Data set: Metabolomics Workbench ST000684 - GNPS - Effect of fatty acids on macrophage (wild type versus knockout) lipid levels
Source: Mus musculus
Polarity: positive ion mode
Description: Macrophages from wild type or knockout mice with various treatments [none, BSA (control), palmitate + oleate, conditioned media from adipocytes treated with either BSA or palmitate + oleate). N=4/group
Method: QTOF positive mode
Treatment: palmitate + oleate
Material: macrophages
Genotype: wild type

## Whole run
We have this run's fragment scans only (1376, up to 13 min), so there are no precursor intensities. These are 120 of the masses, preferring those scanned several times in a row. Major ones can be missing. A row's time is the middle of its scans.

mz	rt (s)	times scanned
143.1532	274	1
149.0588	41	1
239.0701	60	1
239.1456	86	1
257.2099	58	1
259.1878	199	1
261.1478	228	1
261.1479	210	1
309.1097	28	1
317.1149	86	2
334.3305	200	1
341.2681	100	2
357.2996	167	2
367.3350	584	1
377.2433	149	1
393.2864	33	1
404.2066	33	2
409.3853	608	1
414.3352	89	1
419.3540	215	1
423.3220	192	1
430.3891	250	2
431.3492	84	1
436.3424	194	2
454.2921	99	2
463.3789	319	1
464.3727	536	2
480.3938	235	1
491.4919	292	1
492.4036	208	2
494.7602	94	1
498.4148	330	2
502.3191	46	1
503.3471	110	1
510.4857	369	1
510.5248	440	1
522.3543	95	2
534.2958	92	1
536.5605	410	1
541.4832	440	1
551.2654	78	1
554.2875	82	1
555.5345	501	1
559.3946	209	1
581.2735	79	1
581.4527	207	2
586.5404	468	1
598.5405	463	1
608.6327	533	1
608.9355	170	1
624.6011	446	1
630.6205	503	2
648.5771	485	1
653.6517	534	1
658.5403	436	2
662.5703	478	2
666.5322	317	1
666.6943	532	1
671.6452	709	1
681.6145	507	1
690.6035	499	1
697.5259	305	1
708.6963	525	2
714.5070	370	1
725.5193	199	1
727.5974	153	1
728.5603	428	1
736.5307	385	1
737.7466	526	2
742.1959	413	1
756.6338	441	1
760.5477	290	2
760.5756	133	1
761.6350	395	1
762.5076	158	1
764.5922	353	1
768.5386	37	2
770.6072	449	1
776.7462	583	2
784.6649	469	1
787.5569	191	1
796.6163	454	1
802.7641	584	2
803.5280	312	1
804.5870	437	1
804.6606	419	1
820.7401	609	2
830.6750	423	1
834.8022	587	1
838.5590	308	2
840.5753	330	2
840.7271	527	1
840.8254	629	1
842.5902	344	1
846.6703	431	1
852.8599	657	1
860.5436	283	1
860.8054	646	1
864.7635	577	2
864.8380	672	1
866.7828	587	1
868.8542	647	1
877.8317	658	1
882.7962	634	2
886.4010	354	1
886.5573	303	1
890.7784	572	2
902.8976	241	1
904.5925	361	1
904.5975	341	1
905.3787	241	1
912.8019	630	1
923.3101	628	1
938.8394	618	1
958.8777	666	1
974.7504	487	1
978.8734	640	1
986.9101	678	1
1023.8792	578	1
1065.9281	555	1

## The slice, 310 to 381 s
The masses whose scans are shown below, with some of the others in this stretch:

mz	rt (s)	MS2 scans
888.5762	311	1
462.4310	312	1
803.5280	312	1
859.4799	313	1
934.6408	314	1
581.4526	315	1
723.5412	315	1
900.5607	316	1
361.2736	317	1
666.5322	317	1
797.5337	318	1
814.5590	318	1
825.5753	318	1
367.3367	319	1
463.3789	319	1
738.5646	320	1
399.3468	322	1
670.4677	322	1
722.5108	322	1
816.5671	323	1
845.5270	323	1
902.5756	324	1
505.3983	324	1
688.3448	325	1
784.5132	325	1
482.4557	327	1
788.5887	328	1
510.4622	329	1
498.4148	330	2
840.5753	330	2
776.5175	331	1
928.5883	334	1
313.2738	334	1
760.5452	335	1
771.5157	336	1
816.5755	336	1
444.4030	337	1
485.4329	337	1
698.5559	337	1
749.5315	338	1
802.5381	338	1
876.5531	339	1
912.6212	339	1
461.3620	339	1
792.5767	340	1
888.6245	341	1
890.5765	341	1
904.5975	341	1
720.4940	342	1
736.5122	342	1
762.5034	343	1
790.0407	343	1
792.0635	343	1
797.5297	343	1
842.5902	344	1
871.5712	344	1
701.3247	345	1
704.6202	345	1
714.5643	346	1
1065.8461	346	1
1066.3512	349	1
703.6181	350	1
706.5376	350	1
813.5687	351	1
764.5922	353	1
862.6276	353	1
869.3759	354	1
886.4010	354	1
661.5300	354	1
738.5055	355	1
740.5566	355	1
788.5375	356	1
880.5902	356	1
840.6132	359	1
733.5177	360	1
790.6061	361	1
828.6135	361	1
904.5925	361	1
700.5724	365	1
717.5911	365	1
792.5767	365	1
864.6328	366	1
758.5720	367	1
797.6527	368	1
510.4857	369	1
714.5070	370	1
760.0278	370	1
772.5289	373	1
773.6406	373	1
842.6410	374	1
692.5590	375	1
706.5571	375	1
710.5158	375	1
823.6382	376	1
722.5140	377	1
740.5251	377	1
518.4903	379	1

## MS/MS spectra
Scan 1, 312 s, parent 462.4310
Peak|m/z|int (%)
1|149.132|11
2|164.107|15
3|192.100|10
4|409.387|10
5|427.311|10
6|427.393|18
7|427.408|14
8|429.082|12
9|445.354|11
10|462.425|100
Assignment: Neutral losses: H2O + NH3 to 427.393. Low-mass fragments fit 149.132 C11H17+. No formula scored well. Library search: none.

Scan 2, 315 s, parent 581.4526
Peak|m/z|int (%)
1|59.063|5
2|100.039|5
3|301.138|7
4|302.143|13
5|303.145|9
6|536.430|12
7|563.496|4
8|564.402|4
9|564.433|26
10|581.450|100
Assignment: Neutral losses: CH3NO to 536.430. Low-mass fragments fit 100.039 C4H6NO2+. No formula scored well. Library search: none.

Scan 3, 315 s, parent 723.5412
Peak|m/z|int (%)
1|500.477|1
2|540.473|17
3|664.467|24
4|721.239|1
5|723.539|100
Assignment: A weak lead: SM 34:2;O2, C39H77N2O6P, [M+Na]+. Estimated probability 0.55.
Peaks:
723.539: C39H77N2NaO6P+ precursor
664.467: C36H68NNaO6P+ loss of C3H9N

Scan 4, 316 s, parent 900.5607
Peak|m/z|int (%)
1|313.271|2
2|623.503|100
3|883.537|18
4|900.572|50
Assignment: C47H83NO13P+; most likely C47H79O13P as [M+NH4]+. No structure assigned. Estimated probability 0.90.

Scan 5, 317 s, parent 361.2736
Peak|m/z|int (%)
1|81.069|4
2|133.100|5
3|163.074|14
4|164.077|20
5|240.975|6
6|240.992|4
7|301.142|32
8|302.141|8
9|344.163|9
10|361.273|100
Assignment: Tentative composition C23H37O3+. A better scan would help confirm this.

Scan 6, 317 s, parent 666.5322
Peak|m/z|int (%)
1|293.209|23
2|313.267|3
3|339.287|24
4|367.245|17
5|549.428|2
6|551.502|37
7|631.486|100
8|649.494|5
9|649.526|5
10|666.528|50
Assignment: Tentative composition C39H72NO7+. Estimated probability 0.82.
Peaks:
666.528: C39H72NO7+ precursor
551.502: C35H67O4+
367.245: C21H35O5+
339.287: C21H39O3+
293.209: C18H29O3+

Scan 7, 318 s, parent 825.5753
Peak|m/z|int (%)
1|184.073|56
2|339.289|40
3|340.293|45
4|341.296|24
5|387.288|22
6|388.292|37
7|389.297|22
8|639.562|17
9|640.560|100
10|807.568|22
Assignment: Tentative composition C45H82N2O9P+.
Peaks:
807.568: C45H80N2O8P+ loss of H2O
387.288: C25H39O3+
184.073: C5H15NO4P+

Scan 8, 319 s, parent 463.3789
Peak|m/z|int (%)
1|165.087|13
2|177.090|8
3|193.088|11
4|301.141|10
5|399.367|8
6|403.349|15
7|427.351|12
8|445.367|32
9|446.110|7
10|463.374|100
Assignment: Tentative composition C29H51O4+.

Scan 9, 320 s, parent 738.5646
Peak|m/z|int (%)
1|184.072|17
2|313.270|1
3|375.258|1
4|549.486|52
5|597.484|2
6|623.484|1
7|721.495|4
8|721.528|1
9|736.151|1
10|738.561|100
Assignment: Candidate ion formulas, none certain: C46H76NO6+ 0.11. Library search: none.

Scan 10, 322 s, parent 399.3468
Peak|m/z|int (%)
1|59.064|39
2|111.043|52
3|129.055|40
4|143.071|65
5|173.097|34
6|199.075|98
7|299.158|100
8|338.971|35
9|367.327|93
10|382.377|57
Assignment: Tentative composition C24H47O4+. This ion alone may not settle the call.

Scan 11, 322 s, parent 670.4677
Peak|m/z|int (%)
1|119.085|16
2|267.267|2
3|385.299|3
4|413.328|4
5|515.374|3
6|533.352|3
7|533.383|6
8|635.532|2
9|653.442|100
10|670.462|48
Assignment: C40H64NO7+; most likely C40H60O7 as [M+NH4]+. No structure assigned. Estimated probability 0.79.
Peaks:
670.462: C40H64NO7+ precursor
653.442: C40H61O7+ loss of NH3
533.383: C32H53O6+
119.085: C9H11+

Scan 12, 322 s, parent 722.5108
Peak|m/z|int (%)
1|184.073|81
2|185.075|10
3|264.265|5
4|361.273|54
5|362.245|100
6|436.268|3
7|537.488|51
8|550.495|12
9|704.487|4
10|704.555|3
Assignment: Composition C41H73NO7P+; not identified further. A better scan would help confirm this. Estimated probability 0.94.
Peaks:
537.488: C34H65O4+
361.273: C23H37O3+
184.073: C5H15NO4P+

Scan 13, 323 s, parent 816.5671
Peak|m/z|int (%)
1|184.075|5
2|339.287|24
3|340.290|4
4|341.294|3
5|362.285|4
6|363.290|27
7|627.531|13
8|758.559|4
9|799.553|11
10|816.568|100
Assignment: Tentative composition C44H81NO10P+.

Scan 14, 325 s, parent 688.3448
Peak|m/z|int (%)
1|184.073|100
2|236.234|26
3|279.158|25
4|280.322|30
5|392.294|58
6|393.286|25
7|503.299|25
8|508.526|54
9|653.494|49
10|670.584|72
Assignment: No formula scored well. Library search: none.

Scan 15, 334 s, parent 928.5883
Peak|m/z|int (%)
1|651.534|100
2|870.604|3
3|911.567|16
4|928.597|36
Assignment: A weak lead: PI 40:6, C49H83O13P, [M+NH4]+. A better scan would help confirm this. Estimated probability 0.51.
Peaks:
928.597: C49H87NO13P+ precursor
911.567: C49H84O13P+ loss of NH3

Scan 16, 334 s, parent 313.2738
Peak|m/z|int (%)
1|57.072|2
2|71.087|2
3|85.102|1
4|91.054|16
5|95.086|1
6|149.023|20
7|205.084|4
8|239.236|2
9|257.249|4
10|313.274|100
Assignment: Composition C19H37O3+; not identified further.

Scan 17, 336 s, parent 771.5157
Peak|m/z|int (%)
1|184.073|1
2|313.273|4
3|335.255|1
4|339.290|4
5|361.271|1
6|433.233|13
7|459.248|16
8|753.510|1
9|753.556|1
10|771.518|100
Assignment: Tentative composition C40H77NaO10P+.
Peaks:
771.518: C40H77NaO10P+ precursor
339.290: C21H39O3+
335.255: C19H36NaO3+
313.273: C19H37O3+

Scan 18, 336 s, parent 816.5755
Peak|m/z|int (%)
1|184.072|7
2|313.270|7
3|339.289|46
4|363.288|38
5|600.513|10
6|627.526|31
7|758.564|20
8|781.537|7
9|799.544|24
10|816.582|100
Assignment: Neutral losses: NH3 to 799.544, H2O + NH3 to 781.537. No formula scored well. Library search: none.

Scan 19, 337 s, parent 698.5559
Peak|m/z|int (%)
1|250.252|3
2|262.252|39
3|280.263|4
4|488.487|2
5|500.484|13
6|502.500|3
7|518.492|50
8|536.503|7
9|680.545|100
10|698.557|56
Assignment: A weak lead: HexCer 34:2;O2, C40H75NO8, [M+H]+. Estimated probability 0.52.
Peaks:
698.557: C40H76NO8+ precursor
680.545: C40H74NO7+ loss of H2O
536.503: C34H66NO3+
518.492: C34H64NO2+
500.484: C34H62NO+
280.263: C18H34NO+
262.252: C18H32N+

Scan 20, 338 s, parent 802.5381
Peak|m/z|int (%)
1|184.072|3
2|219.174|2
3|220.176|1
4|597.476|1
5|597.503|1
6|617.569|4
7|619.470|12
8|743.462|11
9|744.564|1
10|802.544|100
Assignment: Neutral losses: C3H9N to 743.462. No formula scored well. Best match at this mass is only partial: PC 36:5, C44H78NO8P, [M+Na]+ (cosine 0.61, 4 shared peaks).

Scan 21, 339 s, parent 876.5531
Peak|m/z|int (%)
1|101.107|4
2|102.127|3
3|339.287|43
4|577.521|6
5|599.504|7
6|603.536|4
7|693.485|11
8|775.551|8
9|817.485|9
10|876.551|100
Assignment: C50H80NNaO8P+; most likely C50H80NO8P as [M+Na]+. No structure assigned. A better scan would help confirm this. Estimated probability 0.84.
Peaks:
876.551: C50H80NNaO8P+ precursor
599.504: C39H67O4+
102.127: C6H16N+

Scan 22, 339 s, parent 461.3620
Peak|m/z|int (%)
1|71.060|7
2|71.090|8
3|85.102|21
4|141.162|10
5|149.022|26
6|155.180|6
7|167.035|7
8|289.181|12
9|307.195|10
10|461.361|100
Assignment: Tentative composition C29H49O4+. This spectrum alone may not be enough to confirm it.

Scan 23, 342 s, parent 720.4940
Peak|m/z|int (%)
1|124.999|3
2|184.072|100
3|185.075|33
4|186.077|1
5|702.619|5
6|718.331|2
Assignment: Tentative composition C41H71NO7P+. A better scan would help confirm this. Estimated probability 0.72.
Peaks:
184.072: C5H15NO4P+

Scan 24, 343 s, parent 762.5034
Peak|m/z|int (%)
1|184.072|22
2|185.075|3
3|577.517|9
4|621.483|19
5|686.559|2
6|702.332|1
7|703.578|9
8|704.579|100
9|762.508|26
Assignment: Composition C43H73NO8P+; not identified further. Some main peaks are unassigned, so the spectrum may be mixed.

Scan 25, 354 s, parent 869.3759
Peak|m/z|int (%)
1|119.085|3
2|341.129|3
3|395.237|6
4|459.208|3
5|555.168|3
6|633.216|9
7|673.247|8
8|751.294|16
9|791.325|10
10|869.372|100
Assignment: Neutral losses: C6H6 to 791.325. Low-mass fragments fit 119.085 C9H11+. No formula scored well. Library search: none.

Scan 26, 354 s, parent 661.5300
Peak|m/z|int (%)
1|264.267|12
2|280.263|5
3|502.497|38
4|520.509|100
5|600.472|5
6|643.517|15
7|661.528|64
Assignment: Probably PE-Cer 34:1;O2, C36H73N2O6P, as [M+H]+. Estimated probability 0.73.
Peaks:
661.528: C36H74N2O6P+ precursor
643.517: C36H72N2O5P+ loss of H2O
600.472: C34H67NO5P+ loss of C2H7NO
520.509: C34H66NO2+
502.497: C34H64NO+
280.263: C18H34NO+
264.267: C18H34N+

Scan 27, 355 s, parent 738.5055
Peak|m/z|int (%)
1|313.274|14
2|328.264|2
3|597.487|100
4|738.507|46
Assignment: Composition C41H73NO8P+; not identified further. Estimated probability 0.99.
Peaks:
738.507: C41H73NO8P+ precursor
597.487: C39H65O4+
313.274: C19H37O3+

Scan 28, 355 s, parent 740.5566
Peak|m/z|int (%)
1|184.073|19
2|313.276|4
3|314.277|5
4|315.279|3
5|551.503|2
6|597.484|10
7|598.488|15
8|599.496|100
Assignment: Tentative composition C42H79NO7P+. A better scan would help confirm this. Estimated probability 0.83.
Peaks:
184.073: C5H15NO4P+

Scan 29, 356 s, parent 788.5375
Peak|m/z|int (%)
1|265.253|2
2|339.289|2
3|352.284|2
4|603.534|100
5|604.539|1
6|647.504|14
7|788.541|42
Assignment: C42H79NO10P+; most likely C42H78NO10P as [M+H]+. No structure assigned. Estimated probability 0.99. Likely class: Glycerophospholipids.
Peaks:
788.541: C42H79NO10P+ precursor
603.534: C39H71O4+

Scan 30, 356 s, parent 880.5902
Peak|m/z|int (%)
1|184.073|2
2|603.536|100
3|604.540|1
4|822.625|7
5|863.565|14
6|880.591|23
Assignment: Composition C45H87NO13P+; not identified further. Estimated probability 1.00.
Peaks:
880.591: C45H87NO13P+ precursor
863.565: C45H84O13P+ loss of NH3

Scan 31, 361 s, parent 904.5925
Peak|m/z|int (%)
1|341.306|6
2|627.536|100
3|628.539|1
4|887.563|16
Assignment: Composition C47H87NO13P+; not identified further. Estimated probability 0.99.
Peaks:
887.563: C47H84O13P+ loss of NH3
341.306: C21H41O3+

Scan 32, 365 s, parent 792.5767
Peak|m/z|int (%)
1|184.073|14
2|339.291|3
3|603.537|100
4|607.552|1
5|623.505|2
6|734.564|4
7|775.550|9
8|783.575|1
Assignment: Fragments are those of a phosphatidylglycerol (or its isomer BMP). Mass fits PG 36:2, C42H79O10P, as [M+NH4]+.
Peaks:
775.550: C42H80O10P+ loss of NH3
603.537: C39H71O4+

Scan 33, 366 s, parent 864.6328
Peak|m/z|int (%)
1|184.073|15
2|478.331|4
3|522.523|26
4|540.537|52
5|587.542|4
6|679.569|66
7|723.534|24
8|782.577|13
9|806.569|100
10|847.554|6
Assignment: A weak lead: Hex2Cer 34:1;O2, C46H87NO13, [M+H]+. What was isolated is the M+2 isotope of that ion. Estimated probability 0.58.

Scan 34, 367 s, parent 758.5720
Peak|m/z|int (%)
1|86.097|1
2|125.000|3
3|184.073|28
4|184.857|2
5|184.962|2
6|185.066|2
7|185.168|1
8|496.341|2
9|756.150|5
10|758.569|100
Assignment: [M+H]+ of PC 34:2, C42H80NO8P (rule-based lipid annotation).
Peaks:
758.569: C42H81NO8P+ precursor
496.341: C24H51NO7P+
184.073: C5H15NO4P+
125.000: C2H6O4P+

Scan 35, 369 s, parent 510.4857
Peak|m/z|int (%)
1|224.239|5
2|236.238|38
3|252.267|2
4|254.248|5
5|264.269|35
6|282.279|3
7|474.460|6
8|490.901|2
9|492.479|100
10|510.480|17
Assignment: Fragments are those of a ceramide. Mass fits Cer 32:1;O2, C32H63NO3, as [M+H]+.
Peaks:
492.479: C32H62NO2+ loss of H2O
264.269: C18H34N+
254.248: C16H32NO+
236.238: C16H30N+

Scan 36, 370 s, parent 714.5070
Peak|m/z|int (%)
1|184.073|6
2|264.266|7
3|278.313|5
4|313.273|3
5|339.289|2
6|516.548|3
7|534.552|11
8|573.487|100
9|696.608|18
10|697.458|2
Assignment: Tentative composition C39H73NO8P+. Estimated probability 0.72. Likely class: Glycerophospholipids.
Peaks:
573.487: C37H65O4+
184.073: C5H15NO4P+

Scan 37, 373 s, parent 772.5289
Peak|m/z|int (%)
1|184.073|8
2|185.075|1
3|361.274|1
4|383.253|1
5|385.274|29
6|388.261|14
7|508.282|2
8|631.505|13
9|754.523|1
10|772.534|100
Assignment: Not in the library, but it fragments like PE O-40:7 offset by -4.0313 = -H4. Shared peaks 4, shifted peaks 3. That gives C45H74NO7P ([M+H]+). The link is tentative.
Peaks:
772.534: C45H75NO7P+ precursor
508.282: C27H43NO6P+
385.274: C25H37O3+
184.073: C5H15NO4P+

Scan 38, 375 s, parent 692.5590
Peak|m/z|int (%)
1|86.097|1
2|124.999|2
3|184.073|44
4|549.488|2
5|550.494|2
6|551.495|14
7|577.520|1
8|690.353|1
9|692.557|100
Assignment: [M+H]+ of PC O-30:0, C38H78NO7P (rule-based lipid annotation).
Peaks:
692.557: C38H79NO7P+ precursor
550.494: C31H69NO4P+
549.488: C35H65O4+
184.073: C5H15NO4P+

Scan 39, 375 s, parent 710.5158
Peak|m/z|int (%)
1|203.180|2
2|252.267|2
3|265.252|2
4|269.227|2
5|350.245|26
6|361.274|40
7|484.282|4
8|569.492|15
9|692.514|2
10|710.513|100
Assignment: Tentative composition C40H73NO7P+.
Peaks:
710.513: C40H73NO7P+ precursor
569.492: C38H65O3+
484.282: C25H43NO6P+
361.274: C23H37O3+
269.227: C20H29+
265.252: C18H33O+
252.267: C17H34N+
203.180: C15H23+

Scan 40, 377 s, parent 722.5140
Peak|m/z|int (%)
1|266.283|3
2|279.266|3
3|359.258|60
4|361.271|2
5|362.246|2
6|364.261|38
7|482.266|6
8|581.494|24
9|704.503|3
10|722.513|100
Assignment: C41H73NO7P+; most likely C41H72NO7P as [M+H]+. No structure assigned. Estimated probability 0.99.
Peaks:
722.513: C41H73NO7P+ precursor
704.503: C41H71NO6P+ loss of H2O
581.494: C39H65O3+
482.266: C25H41NO6P+
361.271: C23H37O3+
359.258: C23H35O3+
279.266: C19H35O+
266.283: C18H36N+

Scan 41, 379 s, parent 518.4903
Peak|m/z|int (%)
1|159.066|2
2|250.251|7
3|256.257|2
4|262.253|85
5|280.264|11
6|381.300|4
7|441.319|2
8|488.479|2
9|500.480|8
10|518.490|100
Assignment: C34H64NO2+; most likely C34H65NO3 as [M+H-H2O]+. No structure assigned. Estimated probability 0.96.
Peaks:
518.490: C34H64NO2+ precursor
500.480: C34H62NO+ loss of H2O
280.264: C18H34NO+
262.253: C18H32N+
250.251: C17H32N+

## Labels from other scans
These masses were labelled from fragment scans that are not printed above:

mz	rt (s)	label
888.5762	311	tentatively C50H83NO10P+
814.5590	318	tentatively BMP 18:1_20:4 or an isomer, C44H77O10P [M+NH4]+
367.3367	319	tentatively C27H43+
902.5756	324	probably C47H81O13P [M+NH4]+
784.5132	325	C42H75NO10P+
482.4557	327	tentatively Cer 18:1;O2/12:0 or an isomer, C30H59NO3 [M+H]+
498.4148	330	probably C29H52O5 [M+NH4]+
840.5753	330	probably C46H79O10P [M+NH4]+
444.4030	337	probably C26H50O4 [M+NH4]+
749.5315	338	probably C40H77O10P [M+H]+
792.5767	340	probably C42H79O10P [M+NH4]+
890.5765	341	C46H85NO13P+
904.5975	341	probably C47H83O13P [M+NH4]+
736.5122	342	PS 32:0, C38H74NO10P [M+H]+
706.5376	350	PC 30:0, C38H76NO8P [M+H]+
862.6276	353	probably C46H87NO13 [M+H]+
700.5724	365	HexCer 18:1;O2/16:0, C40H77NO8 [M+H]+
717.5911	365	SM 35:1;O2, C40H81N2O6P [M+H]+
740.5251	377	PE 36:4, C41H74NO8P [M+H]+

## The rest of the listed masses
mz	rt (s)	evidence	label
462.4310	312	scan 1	unknown
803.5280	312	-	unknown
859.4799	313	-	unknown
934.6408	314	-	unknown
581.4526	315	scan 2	unknown
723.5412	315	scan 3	tentatively SM 34:2;O2, C39H77N2O6P [M+Na]+
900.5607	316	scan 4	probably C47H79O13P [M+NH4]+
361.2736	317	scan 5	tentatively C23H37O3+
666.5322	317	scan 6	tentatively C39H72NO7+
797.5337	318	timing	probably [M+H]+ of the molecule that gives 814.5590 (tentatively BMP 18:1_20:4 or an isomer)
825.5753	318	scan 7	tentatively C45H82N2O9P+
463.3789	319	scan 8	tentatively C29H51O4+
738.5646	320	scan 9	unknown
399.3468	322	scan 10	tentatively C24H47O4+
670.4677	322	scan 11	probably C40H60O7 [M+NH4]+
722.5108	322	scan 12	probably C41H73NO7P+
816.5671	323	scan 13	perhaps an isotope peak of C44H81NO10P+
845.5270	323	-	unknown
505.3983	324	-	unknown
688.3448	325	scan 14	unknown
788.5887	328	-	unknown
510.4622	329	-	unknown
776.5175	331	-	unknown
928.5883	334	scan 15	tentatively PI 40:6, C49H83O13P [M+NH4]+
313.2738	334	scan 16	probably C19H37O3+
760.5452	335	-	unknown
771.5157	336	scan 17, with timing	probably [M+Na]+ of the molecule that gives 749.5315 (C40H77O10P)
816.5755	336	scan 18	unknown
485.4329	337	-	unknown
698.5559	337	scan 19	tentatively HexCer 34:2;O2, C40H75NO8 [M+H]+
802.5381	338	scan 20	unknown
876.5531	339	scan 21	probably C50H80NO8P [M+Na]+
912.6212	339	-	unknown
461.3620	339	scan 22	tentatively C29H49O4+
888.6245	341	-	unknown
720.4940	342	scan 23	tentatively C41H71NO7P+
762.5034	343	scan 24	probably C43H73NO8P+ (the spectrum may be mixed)
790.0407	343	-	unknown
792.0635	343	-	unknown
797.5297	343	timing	probably [M+Na]+ of the molecule that gives 792.5767 (C42H79O10P)
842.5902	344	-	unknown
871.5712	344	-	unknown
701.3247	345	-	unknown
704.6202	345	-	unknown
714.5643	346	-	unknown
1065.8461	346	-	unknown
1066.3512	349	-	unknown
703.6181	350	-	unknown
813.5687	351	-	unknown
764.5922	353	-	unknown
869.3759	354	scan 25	unknown
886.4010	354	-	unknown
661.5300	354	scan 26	likely PE-Cer 34:1;O2, C36H73N2O6P [M+H]+
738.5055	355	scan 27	C41H73NO8P+
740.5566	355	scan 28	tentatively C42H79NO7P+
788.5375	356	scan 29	probably C42H78NO10P [M+H]+
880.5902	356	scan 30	C45H87NO13P+
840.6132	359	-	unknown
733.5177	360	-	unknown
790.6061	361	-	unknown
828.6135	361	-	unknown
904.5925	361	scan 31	C47H87NO13P+
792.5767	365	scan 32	PG 36:2 or its isomer BMP, C42H79O10P [M+NH4]+
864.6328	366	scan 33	perhaps an isotope peak of C46H88NO13+
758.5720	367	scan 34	PC 34:2, C42H80NO8P [M+H]+
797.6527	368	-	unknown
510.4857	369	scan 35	Cer 32:1;O2, C32H63NO3 [M+H]+
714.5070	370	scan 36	tentatively C39H73NO8P+
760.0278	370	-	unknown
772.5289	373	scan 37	probably C45H74NO7P [M+H]+
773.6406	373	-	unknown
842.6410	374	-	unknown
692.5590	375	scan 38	PC O-30:0, C38H78NO7P [M+H]+
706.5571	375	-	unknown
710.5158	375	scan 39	tentatively C40H73NO7P+
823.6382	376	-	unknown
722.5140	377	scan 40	probably C41H72NO7P [M+H]+
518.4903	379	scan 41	probably C34H65NO3 [M+H-H2O]+

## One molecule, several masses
- At 318 s, 2 masses probably come from one molecule, tentatively BMP 18:1_20:4 or an isomer (C44H77O10P): 814.5590 [M+NH4]+ and 797.5337 [M+H]+.
- At 338 s, 2 masses probably come from one molecule, C40H77O10P: 749.5315 [M+H]+ and 771.5157 [M+Na]+.
- At 340 s, 2 masses probably come from one molecule, C42H79O10P: 792.5767 [M+NH4]+ and 797.5297 [M+Na]+.